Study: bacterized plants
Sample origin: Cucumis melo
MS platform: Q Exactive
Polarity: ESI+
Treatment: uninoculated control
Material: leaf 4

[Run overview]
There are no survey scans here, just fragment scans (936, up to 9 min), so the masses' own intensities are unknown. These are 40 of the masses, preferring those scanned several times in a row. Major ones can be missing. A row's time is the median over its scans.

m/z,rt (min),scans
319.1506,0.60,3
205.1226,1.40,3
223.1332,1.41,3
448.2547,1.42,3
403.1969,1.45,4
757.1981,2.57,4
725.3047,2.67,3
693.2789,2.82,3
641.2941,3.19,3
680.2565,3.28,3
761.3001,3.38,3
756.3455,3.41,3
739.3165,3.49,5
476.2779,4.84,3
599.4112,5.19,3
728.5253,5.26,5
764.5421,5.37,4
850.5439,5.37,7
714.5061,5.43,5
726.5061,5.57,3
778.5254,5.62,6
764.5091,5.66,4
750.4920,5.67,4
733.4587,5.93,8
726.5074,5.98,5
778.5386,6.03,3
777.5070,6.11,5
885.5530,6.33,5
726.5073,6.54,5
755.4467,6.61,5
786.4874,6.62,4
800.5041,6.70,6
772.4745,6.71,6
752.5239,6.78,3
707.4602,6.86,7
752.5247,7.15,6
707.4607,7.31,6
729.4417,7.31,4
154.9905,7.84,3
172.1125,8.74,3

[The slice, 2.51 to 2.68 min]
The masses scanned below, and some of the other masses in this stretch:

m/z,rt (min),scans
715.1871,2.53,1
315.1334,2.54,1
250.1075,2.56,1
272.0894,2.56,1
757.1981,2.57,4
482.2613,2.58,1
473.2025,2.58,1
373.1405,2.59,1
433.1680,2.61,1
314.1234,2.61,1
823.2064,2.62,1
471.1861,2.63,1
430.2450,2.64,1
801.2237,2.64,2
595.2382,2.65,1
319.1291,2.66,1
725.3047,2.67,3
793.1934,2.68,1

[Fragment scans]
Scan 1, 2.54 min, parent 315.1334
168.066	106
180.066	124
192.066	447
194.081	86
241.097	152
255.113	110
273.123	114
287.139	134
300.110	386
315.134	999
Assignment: Reads as metal adduct ion. Confidence 0.64.

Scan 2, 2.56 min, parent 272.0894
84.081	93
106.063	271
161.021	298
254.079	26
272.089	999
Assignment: Likely formula C13H15NO4 ([M+Na]+, ion C13H15NNaO4+). Confidence 0.78.
Ranked candidates for C13H15NO4 [M+Na]+:
- 1-(3-hydroxybenzoyl)piperidine-2-carboxylic acid, O=C(O)C1CCCCN1C(=O)c1cccc(O)c1, p=17%
- none of these, p=83%
Peak assignments:
- 84.081 = C5H10N+
- 106.063 = C5H9NNa+
- 161.021 = C7H6NaO3+
- 254.079 = C13H13NNaO3+
- 272.089 = C13H15NNaO4+ precursor

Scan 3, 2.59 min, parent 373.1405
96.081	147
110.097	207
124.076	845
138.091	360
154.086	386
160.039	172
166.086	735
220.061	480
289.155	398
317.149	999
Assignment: Reads as metal adduct ion. Confidence 0.62.

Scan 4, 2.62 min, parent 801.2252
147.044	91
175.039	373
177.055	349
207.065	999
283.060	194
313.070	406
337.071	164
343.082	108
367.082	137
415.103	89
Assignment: [M+H]+ of C38H40O19; a weak lead is 6'''-O-Sinapoylsaponarin, COc1cc(C=CC(=O)OCC2OC(Oc3cc4oc(-c5ccc(O)cc5)cc(=O)c4c(O)c3C3OC(CO)C(O)C(O)C3O)C(O)C(O)C2O)cc(OC)c1O or something close to it. Confidence 0.52. Class: Flavonoids.
Ranked candidates for C38H40O19 [M+H]+:
- 6'''-O-Sinapoylsaponarin, COc1cc(C=CC(=O)OCC2OC(Oc3cc4oc(-c5ccc(O)cc5)cc(=O)c4c(O)c3C3OC(CO)C(O)C(O)C3O)C(O)C(O)C2O)cc(OC)c1O, p=15%
- 2''-O-(6-sinapoylglucosyl)isovitexin, COc1cc(C=CC(=O)OCC2OC(OC3C(c4c(O)cc5oc(-c6ccc(O)cc6)cc(=O)c5c4O)OC(CO)C(O)C3O)C(O)C(O)C2O)cc(OC)c1O, p=9%
- none of these, p=76%
Peak assignments:
- 147.044 = C9H7O2+
- 175.039 = C10H7O3+
- 177.055 = C10H9O3+
- 207.065 = C11H11O4+
- 283.060 = C16H11O5+
- 313.070 = C17H13O6+
- 337.071 = C19H13O6+
- 343.082 = C18H15O7+
- 367.082 = C20H15O7+
- 415.103 = C21H19O9+

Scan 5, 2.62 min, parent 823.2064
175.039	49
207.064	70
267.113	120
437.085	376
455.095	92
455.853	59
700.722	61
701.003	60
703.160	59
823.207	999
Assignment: Comes out with scan 4, and the two masses fit one molecule, C38H40O19, as [M+H]+ there and [M+Na]+ here. [M+Na]+ of C38H40O19; a weak lead is 6'''-O-Sinapoylsaponarin, COc1cc(C=CC(=O)OCC2OC(Oc3cc4oc(-c5ccc(O)cc5)cc(=O)c4c(O)c3C3OC(CO)C(O)C(O)C3O)C(O)C(O)C2O)cc(OC)c1O or something close to it. Confidence 0.52. Class: Flavonoids.
Ranked candidates for C38H40O19 [M+Na]+:
- 6'''-O-Sinapoylsaponarin, COc1cc(C=CC(=O)OCC2OC(Oc3cc4oc(-c5ccc(O)cc5)cc(=O)c4c(O)c3C3OC(CO)C(O)C(O)C3O)C(O)C(O)C2O)cc(OC)c1O, p=14%
- 2''-O-(6-sinapoylglucosyl)isovitexin, COc1cc(C=CC(=O)OCC2OC(OC3C(c4c(O)cc5oc(-c6ccc(O)cc6)cc(=O)c5c4O)OC(CO)C(O)C3O)C(O)C(O)C2O)cc(OC)c1O, p=13%
- COc1cc(C=CC(=O)Oc2ccc(-c3cc(=O)c4c(O)c(C5OC(CO)C(O)C(O)C5OC5OC(CO)C(O)C(O)C5O)c(O)cc4o3)cc2)cc(OC)c1O, p=4%
- none of these, p=69%
Peak assignments:
- 175.039 = C10H7O3+
- 455.095 = C21H20NaO10+
- 823.207 = C38H40NaO19+ precursor

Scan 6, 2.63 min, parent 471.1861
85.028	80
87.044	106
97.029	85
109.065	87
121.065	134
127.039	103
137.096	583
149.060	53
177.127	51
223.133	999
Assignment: Ion formula probably C22H31O11+. Confidence 0.78.
Peak assignments:
- 85.028 = C4H5O2+
- 87.044 = C4H7O2+
- 97.029 = C5H5O2+
- 109.065 = C7H9O+
- 121.065 = C8H9O+
- 127.039 = C6H7O3+
- 137.096 = C9H13O+
- 149.060 = C9H9O2+
- 177.127 = C12H17O+
- 223.133 = C13H19O3+

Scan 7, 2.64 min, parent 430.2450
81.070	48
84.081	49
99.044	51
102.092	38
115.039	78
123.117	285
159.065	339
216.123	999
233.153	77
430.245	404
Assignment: [M+H]+ of C21H35NO8, probably COC(=O)CCC(=O)OCCN1C(C)(C)CC(OC(=O)CCC(=O)OC)CC1(C)C. Confidence 0.77. Class: Carboxylic acids and derivatives.
Ranked candidates for C21H35NO8 [M+H]+:
- COC(=O)CCC(=O)OCCN1C(C)(C)CC(OC(=O)CCC(=O)OC)CC1(C)C, p=77%
- none of these, p=23%
Peak assignments:
- 81.070 = C6H9+
- 84.081 = C5H10N+ tetrahydropyridinium (piperidine type)
- 99.044 = C5H7O2+
- 115.039 = C5H7O3+ from *C(=O)CCC(=O)OC
- 123.117 = C9H15+
- 159.065 = C7H11O4+ from *CCOC(=O)CCC(=O)OC
- 216.123 = C10H18NO4+
- 233.153 = C15H21O2+
- 430.245 = C21H36NO8+ precursor

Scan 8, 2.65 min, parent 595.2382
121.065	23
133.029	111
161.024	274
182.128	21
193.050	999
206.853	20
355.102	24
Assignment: Ion formula probably C29H39O13+. Confidence 0.77.
Peak assignments:
- 133.029 = C8H5O2+
- 161.024 = C9H5O3+
- 193.050 = C10H9O4+

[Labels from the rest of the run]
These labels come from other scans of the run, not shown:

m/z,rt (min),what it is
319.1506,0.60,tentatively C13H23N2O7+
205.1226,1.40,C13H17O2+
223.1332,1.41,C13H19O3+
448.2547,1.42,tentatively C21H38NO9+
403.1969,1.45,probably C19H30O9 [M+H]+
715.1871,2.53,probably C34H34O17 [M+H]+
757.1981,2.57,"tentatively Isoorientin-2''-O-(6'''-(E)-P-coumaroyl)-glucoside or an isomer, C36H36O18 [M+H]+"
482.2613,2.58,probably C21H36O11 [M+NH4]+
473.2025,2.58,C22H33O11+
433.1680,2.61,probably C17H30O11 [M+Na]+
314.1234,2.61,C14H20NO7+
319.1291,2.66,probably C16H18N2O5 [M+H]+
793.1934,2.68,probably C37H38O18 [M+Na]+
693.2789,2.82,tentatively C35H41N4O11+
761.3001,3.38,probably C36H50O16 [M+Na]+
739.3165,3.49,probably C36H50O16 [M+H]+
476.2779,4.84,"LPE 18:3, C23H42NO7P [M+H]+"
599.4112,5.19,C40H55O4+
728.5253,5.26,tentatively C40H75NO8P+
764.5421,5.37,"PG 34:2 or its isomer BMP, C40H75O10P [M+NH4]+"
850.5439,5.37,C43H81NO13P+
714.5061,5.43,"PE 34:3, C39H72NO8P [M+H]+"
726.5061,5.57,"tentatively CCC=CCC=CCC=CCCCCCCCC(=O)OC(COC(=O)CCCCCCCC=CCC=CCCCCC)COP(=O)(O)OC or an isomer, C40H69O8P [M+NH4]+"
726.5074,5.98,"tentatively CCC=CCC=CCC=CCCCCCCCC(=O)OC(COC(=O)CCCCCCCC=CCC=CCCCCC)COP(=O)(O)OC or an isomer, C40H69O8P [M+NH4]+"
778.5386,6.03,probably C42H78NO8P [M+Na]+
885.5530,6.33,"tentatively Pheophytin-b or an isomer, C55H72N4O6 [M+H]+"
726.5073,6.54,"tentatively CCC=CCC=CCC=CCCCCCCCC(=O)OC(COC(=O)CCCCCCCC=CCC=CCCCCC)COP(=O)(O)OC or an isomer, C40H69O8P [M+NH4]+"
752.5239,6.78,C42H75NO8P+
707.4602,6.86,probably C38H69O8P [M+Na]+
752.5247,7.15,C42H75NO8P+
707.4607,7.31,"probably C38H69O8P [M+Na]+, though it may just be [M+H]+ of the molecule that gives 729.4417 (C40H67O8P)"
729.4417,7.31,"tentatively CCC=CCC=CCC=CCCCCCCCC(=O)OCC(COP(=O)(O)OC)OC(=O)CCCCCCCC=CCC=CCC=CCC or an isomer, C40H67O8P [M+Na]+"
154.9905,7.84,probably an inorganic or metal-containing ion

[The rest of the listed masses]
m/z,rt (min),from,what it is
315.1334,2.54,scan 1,probably a metal adduct ion
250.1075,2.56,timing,probably [M+H]+ of the molecule that gives 272.0894 (C13H15NO4)
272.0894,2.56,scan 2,probably C13H15NO4 [M+Na]+
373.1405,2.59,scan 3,probably a metal adduct ion
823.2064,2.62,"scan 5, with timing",probably [M+Na]+ of the molecule that gives 801.2237 (tentatively 6'''-O-Sinapoylsaponarin or an isomer)
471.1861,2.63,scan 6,tentatively C22H31O11+
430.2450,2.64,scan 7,"likely COC(=O)CCC(=O)OCCN1C(C)(C)CC(OC(=O)CCC(=O)OC)CC1(C)C, C21H35NO8 [M+H]+, usually a lab contaminant"
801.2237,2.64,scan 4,"tentatively 6'''-O-Sinapoylsaponarin or an isomer, C38H40O19 [M+H]+"
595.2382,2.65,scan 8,tentatively C29H39O13+
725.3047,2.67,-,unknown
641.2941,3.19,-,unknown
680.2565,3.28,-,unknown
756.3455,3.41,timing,probably [M+NH4]+ of the molecule that gives 739.3165 (C36H50O16)
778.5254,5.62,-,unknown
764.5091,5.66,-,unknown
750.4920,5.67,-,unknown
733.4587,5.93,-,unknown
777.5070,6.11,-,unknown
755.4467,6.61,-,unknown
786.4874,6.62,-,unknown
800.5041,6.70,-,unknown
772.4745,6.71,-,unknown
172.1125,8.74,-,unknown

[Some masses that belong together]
- At 2.56 min, 2 masses probably come from one molecule, C13H15NO4: 272.0894 [M+Na]+ and 250.1075 [M+H]+.
- At 2.64 min, 2 masses probably come from one molecule, tentatively 6'''-O-Sinapoylsaponarin or an isomer (C38H40O19): 801.2237 [M+H]+ and 823.2064 [M+Na]+.
- At 3.49 min, 2 masses probably come from one molecule, C36H50O16: 739.3165 [M+H]+ and 756.3455 [M+NH4]+.